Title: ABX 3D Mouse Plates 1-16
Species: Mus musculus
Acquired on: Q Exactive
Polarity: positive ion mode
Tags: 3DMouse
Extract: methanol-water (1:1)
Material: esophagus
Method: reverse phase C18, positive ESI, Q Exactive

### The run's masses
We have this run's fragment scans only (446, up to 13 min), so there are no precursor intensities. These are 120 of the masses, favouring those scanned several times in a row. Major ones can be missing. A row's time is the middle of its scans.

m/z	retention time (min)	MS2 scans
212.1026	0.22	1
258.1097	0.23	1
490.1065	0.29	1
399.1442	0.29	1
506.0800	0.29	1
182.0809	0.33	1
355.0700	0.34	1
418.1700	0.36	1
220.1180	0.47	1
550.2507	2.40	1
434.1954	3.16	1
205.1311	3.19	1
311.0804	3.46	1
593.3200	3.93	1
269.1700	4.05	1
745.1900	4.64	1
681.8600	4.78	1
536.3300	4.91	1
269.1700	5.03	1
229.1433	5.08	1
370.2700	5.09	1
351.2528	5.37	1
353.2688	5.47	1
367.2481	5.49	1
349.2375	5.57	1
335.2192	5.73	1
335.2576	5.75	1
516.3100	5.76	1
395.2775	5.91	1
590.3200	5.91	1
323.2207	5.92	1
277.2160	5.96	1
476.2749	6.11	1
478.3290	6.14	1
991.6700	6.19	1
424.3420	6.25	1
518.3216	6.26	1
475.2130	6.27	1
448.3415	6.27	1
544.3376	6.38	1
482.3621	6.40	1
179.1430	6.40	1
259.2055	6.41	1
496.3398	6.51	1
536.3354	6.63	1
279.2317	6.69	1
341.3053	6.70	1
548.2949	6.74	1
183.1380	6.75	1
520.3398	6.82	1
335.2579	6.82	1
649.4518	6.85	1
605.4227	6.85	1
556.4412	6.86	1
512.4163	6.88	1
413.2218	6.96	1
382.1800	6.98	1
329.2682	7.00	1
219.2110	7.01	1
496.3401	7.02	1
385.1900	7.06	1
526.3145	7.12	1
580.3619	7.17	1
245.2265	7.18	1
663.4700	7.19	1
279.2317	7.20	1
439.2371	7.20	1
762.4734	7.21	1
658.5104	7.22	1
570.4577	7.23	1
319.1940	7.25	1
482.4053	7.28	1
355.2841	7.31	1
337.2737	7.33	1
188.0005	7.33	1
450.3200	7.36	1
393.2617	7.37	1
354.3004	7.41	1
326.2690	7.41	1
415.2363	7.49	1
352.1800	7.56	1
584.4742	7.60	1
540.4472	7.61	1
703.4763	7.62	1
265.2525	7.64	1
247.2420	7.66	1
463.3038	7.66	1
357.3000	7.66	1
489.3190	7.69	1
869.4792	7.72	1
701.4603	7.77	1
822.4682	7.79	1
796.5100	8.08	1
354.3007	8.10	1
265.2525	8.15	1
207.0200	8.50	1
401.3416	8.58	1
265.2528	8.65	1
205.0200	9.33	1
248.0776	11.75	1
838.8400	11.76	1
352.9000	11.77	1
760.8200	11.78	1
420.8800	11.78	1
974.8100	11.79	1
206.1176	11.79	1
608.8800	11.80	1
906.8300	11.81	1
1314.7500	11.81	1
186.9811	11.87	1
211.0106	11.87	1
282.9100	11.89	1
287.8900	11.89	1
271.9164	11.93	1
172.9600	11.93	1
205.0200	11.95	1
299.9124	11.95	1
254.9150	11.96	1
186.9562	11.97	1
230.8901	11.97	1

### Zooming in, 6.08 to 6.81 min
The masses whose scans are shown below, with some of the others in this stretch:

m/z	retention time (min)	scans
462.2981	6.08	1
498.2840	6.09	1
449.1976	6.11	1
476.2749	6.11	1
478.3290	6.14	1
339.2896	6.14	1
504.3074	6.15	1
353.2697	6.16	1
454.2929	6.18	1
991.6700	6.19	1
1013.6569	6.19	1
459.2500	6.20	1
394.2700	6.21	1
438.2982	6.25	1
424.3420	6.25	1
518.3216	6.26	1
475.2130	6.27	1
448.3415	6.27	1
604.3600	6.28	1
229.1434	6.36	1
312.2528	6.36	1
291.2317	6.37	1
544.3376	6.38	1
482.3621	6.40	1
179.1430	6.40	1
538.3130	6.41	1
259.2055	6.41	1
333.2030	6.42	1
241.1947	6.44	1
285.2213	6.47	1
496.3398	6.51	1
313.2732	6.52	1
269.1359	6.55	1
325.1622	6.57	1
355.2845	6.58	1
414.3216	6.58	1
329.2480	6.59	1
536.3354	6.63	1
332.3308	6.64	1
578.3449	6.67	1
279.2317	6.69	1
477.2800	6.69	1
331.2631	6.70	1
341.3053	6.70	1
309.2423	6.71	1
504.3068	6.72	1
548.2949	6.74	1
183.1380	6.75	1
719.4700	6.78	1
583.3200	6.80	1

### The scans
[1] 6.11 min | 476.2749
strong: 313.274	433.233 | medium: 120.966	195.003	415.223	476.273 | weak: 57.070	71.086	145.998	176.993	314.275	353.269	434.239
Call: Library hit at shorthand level: LPE 16:0 | C21H44NO7P | [M+Na]+. Branching and the place of the chain on the backbone are not determined. Compound class: lysophosphatidylethanolamine.
Peaks: 476.273: C21H44NNaO7P+ (precursor); 433.233: C19H39NaO7P+; 415.223: C19H37NaO6P+; 313.274: C19H37O3+; 195.003: C3H9NaO6P+; 176.993: C3H7NaO5P+; 145.998: C2H6NNaO3P+

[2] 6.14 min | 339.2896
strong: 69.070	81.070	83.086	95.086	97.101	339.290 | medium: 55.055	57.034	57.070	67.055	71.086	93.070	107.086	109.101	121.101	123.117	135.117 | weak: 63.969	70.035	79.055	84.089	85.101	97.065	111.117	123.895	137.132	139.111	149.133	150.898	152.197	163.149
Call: Likely formula C21H40O4 ([M+H-H2O]+, ion C21H39O3+). (p = 0.98). Class: Glycerolipids.
Peaks: 339.290: C21H39O3+ (precursor); 163.149: C12H19+; 149.133: C11H17+; 139.111: C9H15O+; 137.132: C10H17+; 135.117: C10H15+; 123.117: C9H15+; 121.101: C9H13+; 111.117: C8H15+; 109.101: C8H13+; 107.086: C8H11+; 97.101: C7H13+; 97.065: C6H9O+; 95.086: C7H11+; 93.070: C7H9+; 85.101: C6H13+; 83.086: C6H11+; 81.070: C6H9+; 79.055: C6H7+; 71.086: C5H11+; 69.070: C5H9+; 67.055: C5H7+; 57.070: C4H9+; 57.034: C3H5O+; 55.055: C4H7+

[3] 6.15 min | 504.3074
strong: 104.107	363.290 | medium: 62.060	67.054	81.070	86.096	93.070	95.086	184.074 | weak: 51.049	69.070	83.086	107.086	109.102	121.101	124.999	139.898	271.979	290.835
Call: Ion formula C25H47NO7P+; adduct and structure open. (p = 0.99). Class: Glycerophospholipids.
Peaks: 363.290: C23H39O3+; 184.074: C5H15NO4P+; 124.999: C2H6O4P+; 121.101: C9H13+; 109.102: C8H13+; 107.086: C8H11+; 104.107: C5H14NO+; 95.086: C7H11+; 93.070: C7H9+; 86.096: C5H12N+; 83.086: C6H11+; 81.070: C6H9+; 69.070: C5H9+; 67.054: C5H7+; 62.060: C2H8NO+

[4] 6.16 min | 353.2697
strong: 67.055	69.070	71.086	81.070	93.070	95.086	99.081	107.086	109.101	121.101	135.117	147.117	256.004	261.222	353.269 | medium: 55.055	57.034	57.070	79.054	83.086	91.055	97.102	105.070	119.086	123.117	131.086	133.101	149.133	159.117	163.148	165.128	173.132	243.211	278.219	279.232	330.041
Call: Ion formula C21H37O4+; adduct and structure open. (p = 1.00).
Peaks: 353.269: C21H37O4+ (precursor); 279.232: C18H31O2+; 261.222: C18H29O+; 243.211: C18H27+; 173.132: C13H17+; 165.128: C11H17O+; 163.148: C12H19+; 159.117: C12H15+; 149.133: C11H17+; 147.117: C11H15+; 135.117: C10H15+; 133.101: C10H13+; 131.086: C10H11+; 123.117: C9H15+; 121.101: C9H13+; 119.086: C9H11+; 109.101: C8H13+; 107.086: C8H11+; 105.070: C8H9+; 99.081: C6H11O+; 97.102: C7H13+; 95.086: C7H11+; 93.070: C7H9+; 91.055: C7H7+; 83.086: C6H11+; 81.070: C6H9+; 79.054: C6H7+; 71.086: C5H11+; 69.070: C5H9+; 67.055: C5H7+; 57.070: C4H9+; 57.034: C3H5O+; 55.055: C4H7+

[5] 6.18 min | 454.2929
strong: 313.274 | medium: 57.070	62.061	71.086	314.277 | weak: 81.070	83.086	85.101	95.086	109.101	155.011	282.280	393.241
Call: Comes out with scan 1, and the two masses fit one molecule, C21H44NO7P, as [M+Na]+ there and [M+H]+ here. Fragments are those of a lysophosphatidylethanolamine. Mass fits LPE 16:0, C21H44NO7P, as [M+H]+.
Peaks: 393.241: C19H38O6P+; 313.274: C19H37O3+; 282.280: C18H36NO+; 155.011: C3H8O5P+; 109.101: C8H13+; 95.086: C7H11+; 85.101: C6H13+; 81.070: C6H9+; 71.086: C5H11+; 62.061: C2H8NO+; 57.070: C4H9+

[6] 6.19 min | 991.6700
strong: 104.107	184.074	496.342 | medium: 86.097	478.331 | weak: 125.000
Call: Ion formula C48H101N2O14P2+; adduct and structure open. (p = 0.98). Class: Glycerophospholipids.
Peaks: 184.074: C5H15NO4P+; 125.000: C2H6O4P+; 104.107: C5H14NO+; 86.097: C5H12N+

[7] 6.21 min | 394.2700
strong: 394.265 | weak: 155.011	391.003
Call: Ion formula probably C21H36N3O4+. This ion alone may not settle the call.

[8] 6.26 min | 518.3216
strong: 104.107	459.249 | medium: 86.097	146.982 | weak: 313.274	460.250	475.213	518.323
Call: C24H50NO7P, seen as [M+Na]+: LPC 16:0. Compound class: lysophosphatidylcholine.
Peaks: 518.323: C24H50NNaO7P+ (precursor); 459.249: C21H41NaO7P+; 313.274: C19H37O3+; 146.982: C2H5NaO4P+; 104.107: C5H14NO+; 86.097: C5H12N+

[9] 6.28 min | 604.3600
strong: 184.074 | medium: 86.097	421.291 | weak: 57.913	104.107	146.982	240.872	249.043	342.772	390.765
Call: Ion formula C30H55NO9P+; adduct and structure open. (p = 0.93). Class: Glycerophospholipids.
Peaks: 184.074: C5H15NO4P+; 104.107: C5H14NO+; 86.097: C5H12N+

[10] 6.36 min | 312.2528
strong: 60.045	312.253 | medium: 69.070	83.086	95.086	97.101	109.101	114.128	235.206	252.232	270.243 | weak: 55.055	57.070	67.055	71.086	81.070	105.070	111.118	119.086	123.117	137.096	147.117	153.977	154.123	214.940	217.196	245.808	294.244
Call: Ion formula C18H34NO3+; adduct and structure open. (p = 0.99).
Peaks: 312.253: C18H34NO3+ (precursor); 294.244: C18H32NO2+; 270.243: C16H32NO2+; 252.232: C16H30NO+; 235.206: C16H27O+; 217.196: C16H25+; 154.123: C9H16NO+; 147.117: C11H15+; 137.096: C9H13O+; 123.117: C9H15+; 119.086: C9H11+; 114.128: C7H16N+; 111.118: C8H15+; 109.101: C8H13+; 105.070: C8H9+; 97.101: C7H13+; 95.086: C7H11+; 83.086: C6H11+; 81.070: C6H9+; 71.086: C5H11+; 69.070: C5H9+; 67.055: C5H7+; 60.045: C2H6NO+; 57.070: C4H9+; 55.055: C4H7+

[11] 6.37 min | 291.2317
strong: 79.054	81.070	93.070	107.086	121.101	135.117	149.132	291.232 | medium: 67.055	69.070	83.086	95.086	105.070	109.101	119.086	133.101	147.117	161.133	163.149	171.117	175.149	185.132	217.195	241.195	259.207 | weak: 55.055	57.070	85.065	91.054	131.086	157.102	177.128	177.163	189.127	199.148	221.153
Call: Ion formula C19H31O2+; adduct and structure open. (p = 1.00). Class: Fatty Acyls.
Peaks: 291.232: C19H31O2+ (precursor); 259.207: C18H27O+; 241.195: C18H25+; 221.153: C14H21O2+; 217.195: C16H25+; 189.127: C13H17O+; 177.163: C13H21+; 177.128: C12H17O+; 175.149: C13H19+; 163.149: C12H19+; 161.133: C12H17+; 157.102: C12H13+; 149.132: C11H17+; 147.117: C11H15+; 135.117: C10H15+; 133.101: C10H13+; 131.086: C10H11+; 121.101: C9H13+; 119.086: C9H11+; 109.101: C8H13+; 107.086: C8H11+; 105.070: C8H9+; 95.086: C7H11+; 93.070: C7H9+; 91.054: C7H7+; 85.065: C5H9O+; 83.086: C6H11+; 81.070: C6H9+; 79.054: C6H7+; 69.070: C5H9+; 67.055: C5H7+; 57.070: C4H9+; 55.055: C4H7+

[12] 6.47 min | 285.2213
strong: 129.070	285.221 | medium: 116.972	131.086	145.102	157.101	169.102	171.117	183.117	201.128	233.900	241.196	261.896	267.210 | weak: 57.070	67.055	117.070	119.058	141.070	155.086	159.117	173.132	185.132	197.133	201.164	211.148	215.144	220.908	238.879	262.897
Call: Ion formula C20H29O+; adduct and structure open. (p = 1.00).
Peaks: 285.221: C20H29O+ (precursor); 267.210: C20H27+; 241.196: C18H25+; 215.144: C15H19O+; 211.148: C16H19+; 201.164: C15H21+; 201.128: C14H17O+; 197.133: C15H17+; 185.132: C14H17+; 183.117: C14H15+; 173.132: C13H17+; 171.117: C13H15+; 169.102: C13H13+; 159.117: C12H15+; 157.101: C12H13+; 155.086: C12H11+; 145.102: C11H13+; 141.070: C11H9+; 131.086: C10H11+; 129.070: C10H9+; 117.070: C9H9+; 67.055: C5H7+; 57.070: C4H9+

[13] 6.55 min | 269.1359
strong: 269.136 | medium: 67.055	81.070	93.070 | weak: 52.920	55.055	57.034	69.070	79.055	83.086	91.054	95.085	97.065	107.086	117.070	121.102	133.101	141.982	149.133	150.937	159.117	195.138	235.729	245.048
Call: Ion formula probably C12H22NaO5+. This ion alone may not settle the call. (p = 0.86).
Peaks: 269.136: C12H22NaO5+ (precursor); 195.138: C12H19O2+; 149.133: C11H17+; 133.101: C10H13+; 121.102: C9H13+; 117.070: C9H9+; 107.086: C8H11+; 97.065: C6H9O+; 95.085: C7H11+; 93.070: C7H9+; 91.054: C7H7+; 83.086: C6H11+; 81.070: C6H9+; 79.055: C6H7+; 69.070: C5H9+; 67.055: C5H7+; 57.034: C3H5O+; 55.055: C4H7+

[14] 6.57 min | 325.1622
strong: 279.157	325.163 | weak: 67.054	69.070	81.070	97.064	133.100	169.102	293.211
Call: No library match. Ranked ion formulas (unconfirmed): C15H26NaO6+ 0.33. Losses from the precursor: CH2O2 to 279.157. Fragments with one fitting formula: 169.102 C13H13+, 81.070 C6H9+, 69.070 C5H9+, 67.054 C5H7+.

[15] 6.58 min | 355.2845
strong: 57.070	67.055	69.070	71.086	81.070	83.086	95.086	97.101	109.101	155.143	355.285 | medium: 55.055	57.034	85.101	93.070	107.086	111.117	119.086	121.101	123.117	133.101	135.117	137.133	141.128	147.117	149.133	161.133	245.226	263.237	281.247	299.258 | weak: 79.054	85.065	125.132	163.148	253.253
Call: Ion formula C21H39O4+; adduct and structure open. (p = 1.00).
Peaks: 355.285: C21H39O4+ (precursor); 299.258: C18H35O3+; 281.247: C18H33O2+; 263.237: C18H31O+; 253.253: C17H33O+; 245.226: C18H29+; 163.148: C12H19+; 161.133: C12H17+; 155.143: C10H19O+; 149.133: C11H17+; 147.117: C11H15+; 141.128: C9H17O+; 137.133: C10H17+; 135.117: C10H15+; 133.101: C10H13+; 125.132: C9H17+; 123.117: C9H15+; 121.101: C9H13+; 119.086: C9H11+; 111.117: C8H15+; 109.101: C8H13+; 107.086: C8H11+; 97.101: C7H13+; 95.086: C7H11+; 93.070: C7H9+; 85.101: C6H13+; 85.065: C5H9O+; 83.086: C6H11+; 81.070: C6H9+; 79.054: C6H7+; 71.086: C5H11+; 69.070: C5H9+; 67.055: C5H7+; 57.070: C4H9+; 57.034: C3H5O+; 55.055: C4H7+

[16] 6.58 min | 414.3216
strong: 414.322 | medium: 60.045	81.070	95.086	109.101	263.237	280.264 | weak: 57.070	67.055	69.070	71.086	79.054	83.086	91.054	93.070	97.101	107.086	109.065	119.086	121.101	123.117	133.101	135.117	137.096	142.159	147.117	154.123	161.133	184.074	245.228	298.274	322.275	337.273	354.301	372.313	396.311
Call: Ion formula C23H44NO5+; adduct and structure open. (p = 0.99).
Peaks: 414.322: C23H44NO5+ (precursor); 396.311: C23H42NO4+; 372.313: C21H42NO4+; 354.301: C21H40NO3+; 337.273: C21H37O3+; 322.275: C20H36NO2+; 298.274: C18H36NO2+; 280.264: C18H34NO+; 263.237: C18H31O+; 161.133: C12H17+; 154.123: C9H16NO+; 147.117: C11H15+; 142.159: C9H20N+; 137.096: C9H13O+; 135.117: C10H15+; 133.101: C10H13+; 123.117: C9H15+; 121.101: C9H13+; 119.086: C9H11+; 109.101: C8H13+; 109.065: C7H9O+; 107.086: C8H11+; 97.101: C7H13+; 95.086: C7H11+; 93.070: C7H9+; 91.054: C7H7+; 83.086: C6H11+; 81.070: C6H9+; 79.054: C6H7+; 71.086: C5H11+; 69.070: C5H9+; 67.055: C5H7+; 60.045: C2H6NO+; 57.070: C4H9+

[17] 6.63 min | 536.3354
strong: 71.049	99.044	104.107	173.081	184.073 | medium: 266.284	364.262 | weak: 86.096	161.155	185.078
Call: Ion formula C26H51NO8P+; adduct and structure open. (p = 0.98). Class: Glycerophospholipids.
Peaks: 364.262: C18H39NO4P+; 266.284: C18H36N+; 184.073: C5H15NO4P+; 173.081: C8H13O4+; 161.155: C9H21O2+; 104.107: C5H14NO+; 99.044: C5H7O2+; 86.096: C5H12N+; 71.049: C4H7O+

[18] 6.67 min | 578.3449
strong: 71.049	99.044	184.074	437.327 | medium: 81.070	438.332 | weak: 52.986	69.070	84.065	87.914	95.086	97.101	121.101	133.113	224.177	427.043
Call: Ion formula C28H53NO9P+; adduct and structure open. (p = 0.96). Class: Glycerophospholipids.
Peaks: 437.327: C26H45O5+; 184.074: C5H15NO4P+; 121.101: C9H13+; 99.044: C5H7O2+; 97.101: C7H13+; 95.086: C7H11+; 81.070: C6H9+; 71.049: C4H7O+; 69.070: C5H9+

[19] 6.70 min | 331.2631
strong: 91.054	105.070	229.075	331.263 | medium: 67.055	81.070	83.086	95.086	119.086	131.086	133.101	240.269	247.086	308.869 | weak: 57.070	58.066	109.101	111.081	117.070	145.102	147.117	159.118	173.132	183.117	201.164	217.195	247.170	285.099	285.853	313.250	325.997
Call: Ion formula C22H35O2+; adduct and structure open. (p = 1.00).
Peaks: 331.263: C22H35O2+ (precursor); 247.170: C16H23O2+; 217.195: C16H25+; 201.164: C15H21+; 159.118: C12H15+; 147.117: C11H15+; 145.102: C11H13+; 133.101: C10H13+; 131.086: C10H11+; 119.086: C9H11+; 117.070: C9H9+; 111.081: C7H11O+; 109.101: C8H13+; 105.070: C8H9+; 95.086: C7H11+; 91.054: C7H7+; 83.086: C6H11+; 81.070: C6H9+; 67.055: C5H7+; 57.070: C4H9+

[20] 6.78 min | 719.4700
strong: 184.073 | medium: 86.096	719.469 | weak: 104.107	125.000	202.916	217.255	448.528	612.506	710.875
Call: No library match. No formula scored well. Fragments with one fitting formula: 104.107 C5H14NO+, 86.096 C5H12N+.

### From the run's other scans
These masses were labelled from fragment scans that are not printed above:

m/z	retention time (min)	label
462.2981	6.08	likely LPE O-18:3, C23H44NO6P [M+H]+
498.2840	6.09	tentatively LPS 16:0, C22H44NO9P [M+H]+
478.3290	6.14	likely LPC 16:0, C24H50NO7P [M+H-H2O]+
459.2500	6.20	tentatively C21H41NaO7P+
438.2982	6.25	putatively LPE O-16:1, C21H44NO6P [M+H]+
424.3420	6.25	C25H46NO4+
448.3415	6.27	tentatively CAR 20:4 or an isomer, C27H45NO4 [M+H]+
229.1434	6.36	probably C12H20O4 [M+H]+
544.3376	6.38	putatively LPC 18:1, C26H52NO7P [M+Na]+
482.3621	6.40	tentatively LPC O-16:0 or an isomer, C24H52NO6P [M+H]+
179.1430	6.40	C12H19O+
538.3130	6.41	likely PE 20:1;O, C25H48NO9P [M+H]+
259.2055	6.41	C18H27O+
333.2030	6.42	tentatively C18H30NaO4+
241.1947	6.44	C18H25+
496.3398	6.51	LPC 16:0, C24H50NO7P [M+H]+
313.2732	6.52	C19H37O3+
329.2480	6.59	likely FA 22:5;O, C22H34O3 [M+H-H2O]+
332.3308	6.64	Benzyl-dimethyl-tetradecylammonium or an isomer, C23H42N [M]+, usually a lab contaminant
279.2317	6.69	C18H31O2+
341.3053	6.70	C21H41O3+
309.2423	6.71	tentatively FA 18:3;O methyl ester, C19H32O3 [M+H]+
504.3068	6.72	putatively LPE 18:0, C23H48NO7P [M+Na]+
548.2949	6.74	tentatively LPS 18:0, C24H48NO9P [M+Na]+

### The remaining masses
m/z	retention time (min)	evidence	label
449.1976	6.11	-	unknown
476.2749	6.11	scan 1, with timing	probably [M+Na]+ of the molecule that gives 454.2929 (LPE 16:0)
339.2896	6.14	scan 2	probably C21H40O4 [M+H-H2O]+
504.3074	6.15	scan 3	C25H47NO7P+
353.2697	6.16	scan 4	C21H37O4+
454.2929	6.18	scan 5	LPE 16:0, C21H44NO7P [M+H]+
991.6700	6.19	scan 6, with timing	probably [2M+H]+ of the molecule that gives 518.3216 (putatively LPC 16:0)
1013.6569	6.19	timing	probably [2M+Na]+ of the molecule that gives 518.3216 (putatively LPC 16:0)
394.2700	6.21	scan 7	tentatively C21H36N3O4+
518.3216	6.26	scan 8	putatively LPC 16:0, C24H50NO7P [M+Na]+
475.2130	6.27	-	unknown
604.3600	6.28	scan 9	C30H55NO9P+
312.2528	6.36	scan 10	C18H34NO3+
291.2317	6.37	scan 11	C19H31O2+
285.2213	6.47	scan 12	C20H29O+
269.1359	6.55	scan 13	tentatively C12H22NaO5+
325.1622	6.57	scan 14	unknown
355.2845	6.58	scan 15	C21H39O4+
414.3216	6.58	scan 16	C23H44NO5+
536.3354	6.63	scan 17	C26H51NO8P+
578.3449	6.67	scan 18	C28H53NO9P+
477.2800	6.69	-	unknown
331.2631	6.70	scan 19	C22H35O2+
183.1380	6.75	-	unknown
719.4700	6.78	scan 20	unknown
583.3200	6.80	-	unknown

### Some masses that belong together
- At 6.18 min, 2 masses probably come from one molecule, LPE 16:0 (C21H44NO7P): 454.2929 [M+H]+ and 476.2749 [M+Na]+.
- At 6.26 min, 3 masses probably come from one molecule, putatively LPC 16:0 (C24H50NO7P): 518.3216 [M+Na]+, 991.6700 [2M+H]+ and 1013.6569 [2M+Na]+.